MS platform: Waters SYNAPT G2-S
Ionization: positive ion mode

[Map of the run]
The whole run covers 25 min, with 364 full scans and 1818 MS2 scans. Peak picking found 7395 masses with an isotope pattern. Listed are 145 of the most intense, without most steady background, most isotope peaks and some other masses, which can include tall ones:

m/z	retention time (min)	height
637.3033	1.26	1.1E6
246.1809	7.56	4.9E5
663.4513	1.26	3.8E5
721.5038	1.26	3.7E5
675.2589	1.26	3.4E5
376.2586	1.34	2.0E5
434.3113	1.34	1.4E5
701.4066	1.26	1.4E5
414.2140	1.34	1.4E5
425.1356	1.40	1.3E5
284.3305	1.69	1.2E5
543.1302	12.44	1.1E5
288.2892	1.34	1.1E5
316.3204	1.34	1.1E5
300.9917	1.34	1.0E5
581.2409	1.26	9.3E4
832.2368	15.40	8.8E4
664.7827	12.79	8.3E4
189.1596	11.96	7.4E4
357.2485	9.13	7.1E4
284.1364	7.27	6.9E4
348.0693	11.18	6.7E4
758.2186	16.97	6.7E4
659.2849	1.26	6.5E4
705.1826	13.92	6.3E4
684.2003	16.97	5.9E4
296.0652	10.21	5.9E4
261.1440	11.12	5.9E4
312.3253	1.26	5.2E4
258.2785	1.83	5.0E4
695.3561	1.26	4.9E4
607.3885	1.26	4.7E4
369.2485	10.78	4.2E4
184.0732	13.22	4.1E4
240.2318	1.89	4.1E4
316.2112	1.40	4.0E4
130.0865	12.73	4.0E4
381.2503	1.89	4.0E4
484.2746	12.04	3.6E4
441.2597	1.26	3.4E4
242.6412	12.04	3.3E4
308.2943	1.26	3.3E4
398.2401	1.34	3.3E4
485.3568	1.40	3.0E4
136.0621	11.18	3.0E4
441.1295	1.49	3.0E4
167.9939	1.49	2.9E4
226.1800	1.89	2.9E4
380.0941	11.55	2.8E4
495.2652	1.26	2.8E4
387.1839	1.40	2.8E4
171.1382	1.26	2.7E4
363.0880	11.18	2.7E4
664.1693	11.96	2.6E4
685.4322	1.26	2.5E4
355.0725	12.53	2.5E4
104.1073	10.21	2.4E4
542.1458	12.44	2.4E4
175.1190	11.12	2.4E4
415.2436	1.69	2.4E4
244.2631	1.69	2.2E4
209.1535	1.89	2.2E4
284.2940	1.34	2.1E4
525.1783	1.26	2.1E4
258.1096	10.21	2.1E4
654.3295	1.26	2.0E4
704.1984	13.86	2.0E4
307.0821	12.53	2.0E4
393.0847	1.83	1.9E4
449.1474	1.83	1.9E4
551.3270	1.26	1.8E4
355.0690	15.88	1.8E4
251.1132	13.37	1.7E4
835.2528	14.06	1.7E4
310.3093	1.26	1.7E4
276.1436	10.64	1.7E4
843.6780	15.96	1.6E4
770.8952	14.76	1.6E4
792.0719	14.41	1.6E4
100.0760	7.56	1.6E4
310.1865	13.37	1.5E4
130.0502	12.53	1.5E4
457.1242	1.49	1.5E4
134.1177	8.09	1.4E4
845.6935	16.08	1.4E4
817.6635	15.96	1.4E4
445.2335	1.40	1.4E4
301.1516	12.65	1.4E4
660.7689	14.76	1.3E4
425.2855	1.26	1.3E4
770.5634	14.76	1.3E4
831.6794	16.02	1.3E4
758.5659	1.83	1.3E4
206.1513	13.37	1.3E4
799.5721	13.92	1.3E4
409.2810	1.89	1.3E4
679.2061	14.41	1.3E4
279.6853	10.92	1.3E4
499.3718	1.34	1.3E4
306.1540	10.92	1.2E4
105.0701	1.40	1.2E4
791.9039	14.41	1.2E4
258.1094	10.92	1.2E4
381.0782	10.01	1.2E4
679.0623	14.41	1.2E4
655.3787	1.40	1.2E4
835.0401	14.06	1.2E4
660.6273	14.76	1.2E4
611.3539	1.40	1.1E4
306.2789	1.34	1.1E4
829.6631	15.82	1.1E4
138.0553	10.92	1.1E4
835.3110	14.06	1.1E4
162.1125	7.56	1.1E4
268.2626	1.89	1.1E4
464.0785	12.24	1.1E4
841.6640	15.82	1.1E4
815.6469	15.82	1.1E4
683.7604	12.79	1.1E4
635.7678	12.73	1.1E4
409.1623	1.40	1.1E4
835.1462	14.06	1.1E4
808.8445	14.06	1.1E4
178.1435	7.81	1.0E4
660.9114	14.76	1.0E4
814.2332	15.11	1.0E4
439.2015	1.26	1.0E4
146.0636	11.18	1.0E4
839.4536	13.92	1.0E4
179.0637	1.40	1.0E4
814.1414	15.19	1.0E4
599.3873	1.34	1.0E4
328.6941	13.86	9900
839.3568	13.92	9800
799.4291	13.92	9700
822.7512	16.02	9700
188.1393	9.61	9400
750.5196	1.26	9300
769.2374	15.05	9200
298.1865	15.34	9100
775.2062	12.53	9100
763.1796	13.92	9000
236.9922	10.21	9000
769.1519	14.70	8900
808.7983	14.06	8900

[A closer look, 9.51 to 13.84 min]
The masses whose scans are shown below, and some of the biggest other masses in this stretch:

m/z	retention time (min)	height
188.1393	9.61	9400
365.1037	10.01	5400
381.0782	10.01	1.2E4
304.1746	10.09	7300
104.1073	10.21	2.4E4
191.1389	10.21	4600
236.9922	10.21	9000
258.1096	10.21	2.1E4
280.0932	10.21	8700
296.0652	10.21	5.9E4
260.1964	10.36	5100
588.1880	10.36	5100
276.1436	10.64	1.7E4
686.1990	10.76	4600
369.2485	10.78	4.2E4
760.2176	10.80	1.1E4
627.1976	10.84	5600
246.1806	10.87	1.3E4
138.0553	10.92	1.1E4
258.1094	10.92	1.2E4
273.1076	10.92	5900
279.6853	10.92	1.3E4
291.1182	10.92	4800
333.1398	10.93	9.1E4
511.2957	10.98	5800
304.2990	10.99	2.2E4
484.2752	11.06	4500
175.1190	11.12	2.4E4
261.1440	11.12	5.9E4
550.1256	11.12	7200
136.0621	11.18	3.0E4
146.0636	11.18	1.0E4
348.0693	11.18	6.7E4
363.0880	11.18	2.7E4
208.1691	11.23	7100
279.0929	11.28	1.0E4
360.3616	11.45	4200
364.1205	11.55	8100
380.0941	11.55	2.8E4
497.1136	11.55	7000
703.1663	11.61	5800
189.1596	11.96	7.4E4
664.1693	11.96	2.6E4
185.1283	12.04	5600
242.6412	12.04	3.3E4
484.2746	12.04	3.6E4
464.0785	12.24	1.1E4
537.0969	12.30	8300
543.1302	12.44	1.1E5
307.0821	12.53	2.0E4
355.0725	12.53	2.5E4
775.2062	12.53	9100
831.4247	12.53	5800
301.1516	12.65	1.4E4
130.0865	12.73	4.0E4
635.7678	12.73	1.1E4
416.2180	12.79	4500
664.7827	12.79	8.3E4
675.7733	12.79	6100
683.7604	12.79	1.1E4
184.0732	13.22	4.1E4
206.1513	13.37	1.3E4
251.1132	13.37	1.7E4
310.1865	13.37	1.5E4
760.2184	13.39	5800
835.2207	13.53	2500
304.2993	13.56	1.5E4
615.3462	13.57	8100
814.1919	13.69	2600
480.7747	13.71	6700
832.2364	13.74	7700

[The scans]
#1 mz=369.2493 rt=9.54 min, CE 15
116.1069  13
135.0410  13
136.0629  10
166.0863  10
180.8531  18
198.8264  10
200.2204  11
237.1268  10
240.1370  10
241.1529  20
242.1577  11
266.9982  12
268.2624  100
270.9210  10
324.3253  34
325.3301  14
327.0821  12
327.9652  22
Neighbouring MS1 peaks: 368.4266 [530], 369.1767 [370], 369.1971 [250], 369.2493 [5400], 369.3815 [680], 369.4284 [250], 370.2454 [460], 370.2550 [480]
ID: By mass alone: 166.0863 C9H12NO2+, 116.1069 C6H14NO+. No confident formula. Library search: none.

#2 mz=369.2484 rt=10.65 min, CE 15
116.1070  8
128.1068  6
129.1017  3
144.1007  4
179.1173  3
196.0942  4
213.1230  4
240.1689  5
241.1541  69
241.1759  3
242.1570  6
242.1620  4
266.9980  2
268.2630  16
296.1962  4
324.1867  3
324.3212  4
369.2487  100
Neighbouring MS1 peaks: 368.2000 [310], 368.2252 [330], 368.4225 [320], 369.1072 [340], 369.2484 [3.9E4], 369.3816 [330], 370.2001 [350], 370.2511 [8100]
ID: By mass alone: 128.1068 C7H14NO+, 116.1070 C6H14NO+. Ranked ion formulas (unconfirmed): C18H33N4O4+, score 0.11. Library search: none.

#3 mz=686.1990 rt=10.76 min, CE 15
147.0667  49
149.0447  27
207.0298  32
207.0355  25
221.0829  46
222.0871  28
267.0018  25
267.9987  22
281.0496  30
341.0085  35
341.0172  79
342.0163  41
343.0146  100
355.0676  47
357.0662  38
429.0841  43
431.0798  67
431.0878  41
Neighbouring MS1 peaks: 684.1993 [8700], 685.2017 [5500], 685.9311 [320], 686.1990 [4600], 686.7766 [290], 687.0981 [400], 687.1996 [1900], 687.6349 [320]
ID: By mass alone: 149.0447 C5H9O5+, 147.0667 C7H7N4+. No confident formula. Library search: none. The spectrum may be mixed.

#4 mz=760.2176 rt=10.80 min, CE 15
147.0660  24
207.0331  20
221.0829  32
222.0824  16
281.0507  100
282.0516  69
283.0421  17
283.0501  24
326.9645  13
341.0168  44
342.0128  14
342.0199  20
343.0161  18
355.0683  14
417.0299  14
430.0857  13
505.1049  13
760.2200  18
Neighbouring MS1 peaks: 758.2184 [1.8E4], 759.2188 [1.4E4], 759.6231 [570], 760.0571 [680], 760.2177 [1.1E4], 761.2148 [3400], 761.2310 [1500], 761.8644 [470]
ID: By mass alone: 147.0660 C7H7N4+. No confident formula. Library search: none.

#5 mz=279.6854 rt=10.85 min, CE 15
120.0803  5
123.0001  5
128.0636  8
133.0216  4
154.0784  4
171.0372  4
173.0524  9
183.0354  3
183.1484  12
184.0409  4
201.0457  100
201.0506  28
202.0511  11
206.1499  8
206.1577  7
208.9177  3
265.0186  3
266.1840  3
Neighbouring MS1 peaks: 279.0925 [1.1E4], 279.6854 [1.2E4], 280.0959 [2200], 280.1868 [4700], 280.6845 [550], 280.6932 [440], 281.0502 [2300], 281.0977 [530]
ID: Likely multiply charged ion. This ion alone may not settle the call. Confidence 0.90. The spectrum may be mixed.

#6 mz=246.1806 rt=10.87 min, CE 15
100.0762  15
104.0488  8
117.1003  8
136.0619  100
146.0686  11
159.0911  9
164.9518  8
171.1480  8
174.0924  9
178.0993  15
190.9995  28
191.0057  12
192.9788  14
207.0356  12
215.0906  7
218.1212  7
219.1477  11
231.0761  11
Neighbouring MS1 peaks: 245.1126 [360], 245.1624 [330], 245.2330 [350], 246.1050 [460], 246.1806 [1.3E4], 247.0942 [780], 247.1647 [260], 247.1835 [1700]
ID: No confident formula. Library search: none.

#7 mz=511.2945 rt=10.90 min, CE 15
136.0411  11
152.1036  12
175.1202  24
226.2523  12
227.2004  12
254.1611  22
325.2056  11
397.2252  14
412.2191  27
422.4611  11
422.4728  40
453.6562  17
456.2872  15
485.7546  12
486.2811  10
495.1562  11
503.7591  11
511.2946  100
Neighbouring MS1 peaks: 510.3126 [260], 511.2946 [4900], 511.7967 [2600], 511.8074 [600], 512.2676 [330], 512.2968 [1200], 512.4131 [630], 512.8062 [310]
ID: Likely multiply charged ion. This ion alone may not settle the call. Confidence 0.90. The spectrum may be mixed.

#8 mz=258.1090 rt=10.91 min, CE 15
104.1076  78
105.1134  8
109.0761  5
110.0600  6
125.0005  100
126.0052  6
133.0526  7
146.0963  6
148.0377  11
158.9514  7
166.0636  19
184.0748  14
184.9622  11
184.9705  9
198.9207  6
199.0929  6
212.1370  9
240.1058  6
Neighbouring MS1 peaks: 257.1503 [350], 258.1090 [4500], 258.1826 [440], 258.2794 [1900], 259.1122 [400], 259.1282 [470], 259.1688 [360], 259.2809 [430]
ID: The ion is C8H21NO6P+. This scan alone may not settle the call. Confidence 0.97. The spectrum may be mixed.
Fragment ions:
- 104.1076 = C5H14NO+
- 110.0600 = C6H8NO+
- 125.0005 = C2H6O4P+

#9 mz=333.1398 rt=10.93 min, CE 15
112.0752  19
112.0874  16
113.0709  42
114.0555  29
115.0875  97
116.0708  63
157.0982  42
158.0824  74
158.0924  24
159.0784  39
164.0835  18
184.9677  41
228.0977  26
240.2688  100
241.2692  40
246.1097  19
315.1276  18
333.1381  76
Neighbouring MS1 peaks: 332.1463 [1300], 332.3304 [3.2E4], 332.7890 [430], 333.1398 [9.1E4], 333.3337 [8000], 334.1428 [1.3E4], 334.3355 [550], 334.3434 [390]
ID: By mass alone: 158.0924 C6H12N3O2+, 116.0708 C5H10NO2+, 113.0709 C5H9N2O+, 112.0752 C6H10NO+. No confident formula. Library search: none.

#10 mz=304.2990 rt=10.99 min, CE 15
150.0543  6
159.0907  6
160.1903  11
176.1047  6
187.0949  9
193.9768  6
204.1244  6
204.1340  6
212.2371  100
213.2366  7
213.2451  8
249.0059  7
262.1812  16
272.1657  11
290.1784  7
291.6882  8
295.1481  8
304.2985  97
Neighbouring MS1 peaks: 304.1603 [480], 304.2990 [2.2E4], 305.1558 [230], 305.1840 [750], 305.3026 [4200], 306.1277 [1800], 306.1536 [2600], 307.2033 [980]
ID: [M]+ of C21H38N; a weak lead is Benzododecinium, CCCCCCCCCCCC[N+](C)(C)Cc1ccccc1 or something close to it. Confidence 0.67. Likely class: Benzene and substituted derivatives.
Candidates for C21H38N [M]+, with the chance of each:
- Benzododecinium, CCCCCCCCCCCC[N+](C)(C)Cc1ccccc1 (34%)
- not listed (66%)
Fragment ions:
- 212.2371 = C14H30N+
- 304.2985 = C21H38N+ (precursor)

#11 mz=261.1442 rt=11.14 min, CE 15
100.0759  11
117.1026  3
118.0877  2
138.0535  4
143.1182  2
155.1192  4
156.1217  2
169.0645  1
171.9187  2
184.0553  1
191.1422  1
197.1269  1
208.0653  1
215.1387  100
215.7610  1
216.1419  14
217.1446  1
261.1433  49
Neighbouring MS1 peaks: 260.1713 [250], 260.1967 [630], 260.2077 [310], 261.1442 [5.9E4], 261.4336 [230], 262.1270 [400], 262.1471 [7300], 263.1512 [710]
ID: Ion formula probably C11H21N2O5+. The call may need more than this one scan. Confidence 0.80.
Fragment ions:
- 100.0759 = C5H10NO+
- 215.1387 = C10H19N2O3+
- 261.1433 = C11H21N2O5+ (precursor)

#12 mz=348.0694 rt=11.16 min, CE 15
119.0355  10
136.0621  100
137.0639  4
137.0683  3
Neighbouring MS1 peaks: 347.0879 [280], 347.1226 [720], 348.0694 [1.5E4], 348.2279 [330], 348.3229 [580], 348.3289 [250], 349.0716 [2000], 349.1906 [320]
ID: [M+H]+ of C10H14N5O7P; probably adenosine 5'-monophosphate, Nc1ncnc2c1ncn2C1OC(COP(=O)(O)O)C(O)C1O or a near isomer. Confidence 0.84.
Candidates for C10H14N5O7P [M+H]+, with the chance of each:
- adenosine 5'-monophosphate, Nc1ncnc2c1ncn2C1OC(COP(=O)(O)O)C(O)C1O (30%)
- 3'-AMP, Nc1ncnc2c1ncn2C1OC(CO)C(OP(=O)(O)O)C1O (5%)
- 2'-Adenylic acid, Nc1ncnc2c1ncn2C1OC(CO)C(O)C1OP(=O)(O)O (4%)
- not listed (61%)
Fragment ions:
- 119.0355 = C5H3N4+
- 136.0621 = C5H6N5+

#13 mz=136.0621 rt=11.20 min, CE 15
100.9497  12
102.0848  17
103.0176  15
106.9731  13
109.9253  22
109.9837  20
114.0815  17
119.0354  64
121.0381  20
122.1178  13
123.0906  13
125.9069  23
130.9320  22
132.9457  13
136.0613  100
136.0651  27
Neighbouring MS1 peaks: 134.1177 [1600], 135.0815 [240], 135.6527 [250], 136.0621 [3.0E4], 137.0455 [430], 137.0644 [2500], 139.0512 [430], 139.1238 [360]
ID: Appears at about the same time as scan 12, which has this ion among its fragments, so it may be a piece broken off in the ion source. Going by this scan only: Precursor loses NH3 to 119.0354. By mass alone: 119.0354 C5H3N4+. No confident formula. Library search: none.

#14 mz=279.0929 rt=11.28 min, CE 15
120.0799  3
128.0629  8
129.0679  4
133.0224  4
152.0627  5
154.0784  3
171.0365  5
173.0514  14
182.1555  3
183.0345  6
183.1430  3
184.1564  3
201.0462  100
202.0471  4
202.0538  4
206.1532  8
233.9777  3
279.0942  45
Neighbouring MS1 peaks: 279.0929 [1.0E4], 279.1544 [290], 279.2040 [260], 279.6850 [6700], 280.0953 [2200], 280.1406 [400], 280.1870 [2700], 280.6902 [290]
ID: Tentatively Triphenylphosphine oxide, O=P(c1ccccc1)(c1ccccc1)c1ccccc1 (C18H15OP, [M+H]+). Confidence 0.64. Likely class: Benzene and substituted derivatives. The spectrum may be mixed.
Candidates for C18H15OP [M+H]+, with the chance of each:
- Triphenylphosphine oxide, O=P(c1ccccc1)(c1ccccc1)c1ccccc1 (64%)
- not listed (36%)
Fragment ions:
- 201.0462 = C12H10OP+
- 279.0942 = C18H16OP+ (precursor)

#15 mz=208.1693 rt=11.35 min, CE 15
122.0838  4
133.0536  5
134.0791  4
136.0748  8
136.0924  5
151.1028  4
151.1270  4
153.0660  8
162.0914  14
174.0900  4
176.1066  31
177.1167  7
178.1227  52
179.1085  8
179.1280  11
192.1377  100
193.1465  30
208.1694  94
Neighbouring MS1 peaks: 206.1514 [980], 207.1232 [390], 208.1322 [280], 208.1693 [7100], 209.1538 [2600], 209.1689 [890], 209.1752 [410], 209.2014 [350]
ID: Ion formula probably C13H22NO+. This scan alone may not settle the call. Confidence 0.80.
Candidates for C13H21NO [M+H]+, with the chance of each:
- CC(C)(C)c1cccc(C(C)(C)CO)n1 (in silico) (6%)
- 2,6-ditert-butyl-1H-pyridin-4-one, CC(C)(C)c1cc(=O)cc(C(C)(C)C)[nH]1 (5%)
- not listed (89%)
Fragment ions:
- 136.0748 = C8H10NO+
- 178.1227 = C11H16NO+
- 192.1377 = C12H18NO+
- 193.1465 = C12H19NO+•
- 208.1694 = C13H22NO+ (precursor)

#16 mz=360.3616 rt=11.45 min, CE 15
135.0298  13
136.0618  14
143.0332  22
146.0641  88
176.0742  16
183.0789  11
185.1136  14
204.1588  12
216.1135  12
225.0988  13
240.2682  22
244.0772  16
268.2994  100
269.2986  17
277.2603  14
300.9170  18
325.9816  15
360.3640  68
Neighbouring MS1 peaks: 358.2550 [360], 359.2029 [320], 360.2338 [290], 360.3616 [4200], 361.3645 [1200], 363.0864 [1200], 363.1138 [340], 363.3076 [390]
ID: [M]+ of C25H46N; a weak lead is Cetalkonium, CCCCCCCCCCCCCCCC[N+](C)(C)Cc1ccccc1 or something close to it. Much of the strong signal is not assigned to this ion.

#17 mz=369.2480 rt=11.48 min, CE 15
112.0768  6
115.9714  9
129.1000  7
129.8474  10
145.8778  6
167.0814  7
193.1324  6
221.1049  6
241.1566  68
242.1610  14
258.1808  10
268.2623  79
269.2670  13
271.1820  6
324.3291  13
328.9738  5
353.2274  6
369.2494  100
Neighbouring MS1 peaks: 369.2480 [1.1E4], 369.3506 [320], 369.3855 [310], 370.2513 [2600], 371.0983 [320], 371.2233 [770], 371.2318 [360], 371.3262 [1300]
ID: By mass alone: 167.0814 C8H11N2O2+. No confident formula. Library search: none.

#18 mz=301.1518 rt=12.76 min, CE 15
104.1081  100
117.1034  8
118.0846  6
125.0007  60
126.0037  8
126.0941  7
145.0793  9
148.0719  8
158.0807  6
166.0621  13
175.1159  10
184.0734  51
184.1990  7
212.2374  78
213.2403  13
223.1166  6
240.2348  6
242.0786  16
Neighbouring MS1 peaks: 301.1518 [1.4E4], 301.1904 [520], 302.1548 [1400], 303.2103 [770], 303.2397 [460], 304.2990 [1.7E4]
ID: Precursor loses C3H9N to 242.0786. By mass alone: 158.0807 C7H12NO3+. No confident formula. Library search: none.

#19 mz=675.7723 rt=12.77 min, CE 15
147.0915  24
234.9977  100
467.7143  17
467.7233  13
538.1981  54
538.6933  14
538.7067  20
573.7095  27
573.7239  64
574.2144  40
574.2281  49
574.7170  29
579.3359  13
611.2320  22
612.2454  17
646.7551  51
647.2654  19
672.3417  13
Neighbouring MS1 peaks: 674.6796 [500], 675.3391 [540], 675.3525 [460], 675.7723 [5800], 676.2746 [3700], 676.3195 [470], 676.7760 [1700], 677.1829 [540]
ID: Likely multiply charged ion. This ion alone may not settle the call. Confidence 0.90. The spectrum may be mixed.

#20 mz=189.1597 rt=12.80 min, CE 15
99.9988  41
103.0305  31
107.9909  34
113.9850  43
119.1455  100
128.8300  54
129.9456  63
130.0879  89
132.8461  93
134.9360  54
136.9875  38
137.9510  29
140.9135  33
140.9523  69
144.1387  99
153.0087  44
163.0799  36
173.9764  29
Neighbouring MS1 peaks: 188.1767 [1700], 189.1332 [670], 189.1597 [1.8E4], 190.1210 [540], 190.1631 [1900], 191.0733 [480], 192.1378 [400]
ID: Precursor loses CH3NO to 144.1387. No confident formula. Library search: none.

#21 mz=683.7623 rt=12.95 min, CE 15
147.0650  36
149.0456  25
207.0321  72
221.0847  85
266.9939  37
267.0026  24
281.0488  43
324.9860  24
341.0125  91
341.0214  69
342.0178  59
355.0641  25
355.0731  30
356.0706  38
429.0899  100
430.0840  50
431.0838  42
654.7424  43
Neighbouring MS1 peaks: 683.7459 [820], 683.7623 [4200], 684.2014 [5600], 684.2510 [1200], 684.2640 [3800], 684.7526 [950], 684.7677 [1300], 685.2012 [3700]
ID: By mass alone: 149.0456 C6H5N4O+, 147.0650 C6H11O4+. No confident formula. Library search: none. The spectrum may be mixed.

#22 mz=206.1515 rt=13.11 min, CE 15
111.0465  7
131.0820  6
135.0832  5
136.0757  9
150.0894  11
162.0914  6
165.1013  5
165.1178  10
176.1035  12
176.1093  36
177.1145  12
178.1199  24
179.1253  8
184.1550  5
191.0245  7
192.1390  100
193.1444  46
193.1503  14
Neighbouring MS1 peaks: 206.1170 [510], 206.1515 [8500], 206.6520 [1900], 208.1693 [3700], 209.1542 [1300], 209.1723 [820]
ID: Precursor loses C2H4 to 178.1199, C4H8 to 150.0894. No confident formula. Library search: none.

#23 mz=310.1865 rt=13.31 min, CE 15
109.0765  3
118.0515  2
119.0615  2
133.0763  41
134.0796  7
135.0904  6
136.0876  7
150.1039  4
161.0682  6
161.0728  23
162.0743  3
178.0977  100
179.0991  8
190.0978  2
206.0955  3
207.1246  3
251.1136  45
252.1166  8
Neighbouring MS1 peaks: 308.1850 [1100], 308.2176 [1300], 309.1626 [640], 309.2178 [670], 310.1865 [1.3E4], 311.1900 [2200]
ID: Precursor loses C3H9N to 251.1136. By mass alone: 133.0763 C8H9N2+. Ranked ion formulas (unconfirmed): C14H24N5O3+, score 0.47. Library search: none.

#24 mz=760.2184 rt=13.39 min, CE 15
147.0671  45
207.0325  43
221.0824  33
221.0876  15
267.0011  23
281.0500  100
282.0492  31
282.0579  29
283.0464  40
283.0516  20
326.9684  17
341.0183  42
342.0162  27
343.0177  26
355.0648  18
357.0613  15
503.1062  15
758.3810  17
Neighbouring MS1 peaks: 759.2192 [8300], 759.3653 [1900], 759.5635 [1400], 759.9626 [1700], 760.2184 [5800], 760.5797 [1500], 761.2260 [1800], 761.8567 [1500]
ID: Likely siloxane background ion. Confidence 0.95. The spectrum may be mixed.

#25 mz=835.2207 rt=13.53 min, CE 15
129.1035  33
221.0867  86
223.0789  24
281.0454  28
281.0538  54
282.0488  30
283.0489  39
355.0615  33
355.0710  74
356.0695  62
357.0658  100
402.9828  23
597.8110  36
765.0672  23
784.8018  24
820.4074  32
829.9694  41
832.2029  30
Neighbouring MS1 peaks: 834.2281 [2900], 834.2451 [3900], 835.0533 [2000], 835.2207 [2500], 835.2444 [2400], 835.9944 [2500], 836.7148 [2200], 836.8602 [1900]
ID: No confident formula. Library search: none. The spectrum may be mixed.

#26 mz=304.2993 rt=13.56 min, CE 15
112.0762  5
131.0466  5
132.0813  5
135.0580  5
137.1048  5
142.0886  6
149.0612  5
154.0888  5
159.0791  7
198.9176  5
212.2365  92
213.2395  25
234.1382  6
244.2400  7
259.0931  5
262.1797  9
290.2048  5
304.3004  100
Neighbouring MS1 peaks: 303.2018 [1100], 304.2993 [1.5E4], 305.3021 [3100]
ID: [M]+ of C21H38N; a weak lead is Benzododecinium, CCCCCCCCCCCC[N+](C)(C)Cc1ccccc1 or something close to it. Confidence 0.69. Likely class: Benzene and substituted derivatives.
Candidates for C21H38N [M]+, with the chance of each:
- Benzododecinium, CCCCCCCCCCCC[N+](C)(C)Cc1ccccc1 (34%)
- not listed (66%)
Fragment ions:
- 212.2365 = C14H30N+
- 304.3004 = C21H38N+ (precursor)

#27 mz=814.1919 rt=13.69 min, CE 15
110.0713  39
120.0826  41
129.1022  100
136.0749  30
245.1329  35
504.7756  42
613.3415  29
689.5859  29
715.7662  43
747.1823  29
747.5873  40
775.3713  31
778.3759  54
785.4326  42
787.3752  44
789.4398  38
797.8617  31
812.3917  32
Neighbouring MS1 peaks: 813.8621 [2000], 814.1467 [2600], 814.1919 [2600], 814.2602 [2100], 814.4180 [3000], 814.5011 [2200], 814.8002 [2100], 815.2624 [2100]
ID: By mass alone: 129.1022 C6H13N2O+, 110.0713 C5H8N3+. No confident formula. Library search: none. The spectrum may be mixed.

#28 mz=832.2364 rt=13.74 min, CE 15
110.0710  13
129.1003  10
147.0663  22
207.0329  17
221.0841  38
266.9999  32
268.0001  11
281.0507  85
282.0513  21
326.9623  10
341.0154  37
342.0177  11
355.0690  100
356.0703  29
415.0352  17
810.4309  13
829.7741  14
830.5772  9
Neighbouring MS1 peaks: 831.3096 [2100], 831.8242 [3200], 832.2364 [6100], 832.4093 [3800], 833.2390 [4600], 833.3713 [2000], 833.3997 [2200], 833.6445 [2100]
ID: By mass alone: 147.0663 C7H7N4+, 110.0710 C5H8N3+. No confident formula. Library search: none. The spectrum may be mixed.

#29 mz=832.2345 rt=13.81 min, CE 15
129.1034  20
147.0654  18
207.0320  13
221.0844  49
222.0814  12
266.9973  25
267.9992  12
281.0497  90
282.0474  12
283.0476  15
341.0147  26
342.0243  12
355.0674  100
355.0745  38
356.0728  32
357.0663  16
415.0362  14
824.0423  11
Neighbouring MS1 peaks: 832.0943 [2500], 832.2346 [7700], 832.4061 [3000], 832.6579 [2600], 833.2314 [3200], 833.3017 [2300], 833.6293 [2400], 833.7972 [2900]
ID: By mass alone: 147.0654 C6H11O4+. No confident formula. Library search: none. The spectrum may be mixed.

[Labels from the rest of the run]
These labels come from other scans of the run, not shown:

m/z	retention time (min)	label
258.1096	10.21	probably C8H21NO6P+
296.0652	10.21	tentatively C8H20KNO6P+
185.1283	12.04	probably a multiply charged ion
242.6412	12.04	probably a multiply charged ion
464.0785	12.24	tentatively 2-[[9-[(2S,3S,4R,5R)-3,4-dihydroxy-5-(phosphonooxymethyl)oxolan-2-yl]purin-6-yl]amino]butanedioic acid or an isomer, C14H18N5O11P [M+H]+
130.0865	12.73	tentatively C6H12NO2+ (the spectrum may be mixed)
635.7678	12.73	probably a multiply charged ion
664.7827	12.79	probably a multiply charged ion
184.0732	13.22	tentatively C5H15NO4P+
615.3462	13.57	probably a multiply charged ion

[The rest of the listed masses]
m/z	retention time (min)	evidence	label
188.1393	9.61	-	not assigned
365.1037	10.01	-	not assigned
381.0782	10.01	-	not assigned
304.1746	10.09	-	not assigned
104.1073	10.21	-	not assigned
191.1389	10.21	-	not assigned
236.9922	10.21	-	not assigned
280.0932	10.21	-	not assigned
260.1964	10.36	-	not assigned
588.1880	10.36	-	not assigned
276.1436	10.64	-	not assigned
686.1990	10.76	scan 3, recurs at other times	not assigned (perhaps background, or a peak's tail)
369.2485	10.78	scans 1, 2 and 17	not assigned
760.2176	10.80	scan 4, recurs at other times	not assigned (perhaps background, or a peak's tail)
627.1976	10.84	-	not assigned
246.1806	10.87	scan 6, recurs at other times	not assigned (perhaps background, or a peak's tail)
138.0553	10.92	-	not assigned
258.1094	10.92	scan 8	probably C8H21NO6P+ (the spectrum may be mixed)
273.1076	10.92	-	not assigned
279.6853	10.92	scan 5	probably a multiply charged ion
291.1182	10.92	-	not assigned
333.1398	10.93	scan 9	not assigned
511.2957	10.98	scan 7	probably a multiply charged ion
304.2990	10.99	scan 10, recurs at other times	tentatively Benzododecinium or an isomer, C21H38N [M]+, usually a lab contaminant (perhaps background, or a peak's tail)
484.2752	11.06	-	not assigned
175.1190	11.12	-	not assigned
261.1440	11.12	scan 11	tentatively C11H21N2O5+
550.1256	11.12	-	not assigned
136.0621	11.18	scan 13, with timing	probably an in-source fragment of the molecule that gives 348.0693 (likely adenosine 5'-monophosphate or an isomer)
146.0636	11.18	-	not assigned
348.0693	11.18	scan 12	likely adenosine 5'-monophosphate or an isomer, C10H14N5O7P [M+H]+
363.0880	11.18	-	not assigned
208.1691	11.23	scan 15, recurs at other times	tentatively C13H22NO+ (perhaps background, or a peak's tail)
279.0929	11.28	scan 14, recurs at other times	tentatively Triphenylphosphine oxide, C18H15OP [M+H]+ (the spectrum may be mixed), usually a lab contaminant (perhaps background, or a peak's tail)
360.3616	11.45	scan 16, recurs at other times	tentatively Cetalkonium or an isomer, C25H46N [M]+ (the spectrum may be mixed), usually a lab contaminant (perhaps background, or a peak's tail)
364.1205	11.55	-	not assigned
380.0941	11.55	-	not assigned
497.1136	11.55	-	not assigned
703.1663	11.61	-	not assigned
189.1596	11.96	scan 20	not assigned
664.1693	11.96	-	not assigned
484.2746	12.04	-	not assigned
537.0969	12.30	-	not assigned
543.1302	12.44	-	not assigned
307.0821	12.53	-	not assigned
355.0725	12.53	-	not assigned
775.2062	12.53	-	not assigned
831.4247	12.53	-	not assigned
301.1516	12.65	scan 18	not assigned
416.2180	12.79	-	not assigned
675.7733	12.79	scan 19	probably a multiply charged ion
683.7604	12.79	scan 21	not assigned
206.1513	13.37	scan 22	not assigned
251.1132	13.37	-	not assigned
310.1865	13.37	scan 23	not assigned
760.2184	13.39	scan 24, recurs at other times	probably a siloxane background ion (perhaps background, or a peak's tail)
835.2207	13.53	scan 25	not assigned
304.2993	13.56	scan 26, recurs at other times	tentatively Benzododecinium or an isomer, C21H38N [M]+, usually a lab contaminant (perhaps background, or a peak's tail)
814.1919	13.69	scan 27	not assigned
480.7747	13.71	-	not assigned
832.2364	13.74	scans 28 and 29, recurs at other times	not assigned (perhaps background, or a peak's tail)

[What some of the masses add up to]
- At 11.18 min, 2 masses probably come from one molecule, likely adenosine 5'-monophosphate or an isomer (C10H14N5O7P): 348.0693 [M+H]+ and 136.0621 fragment.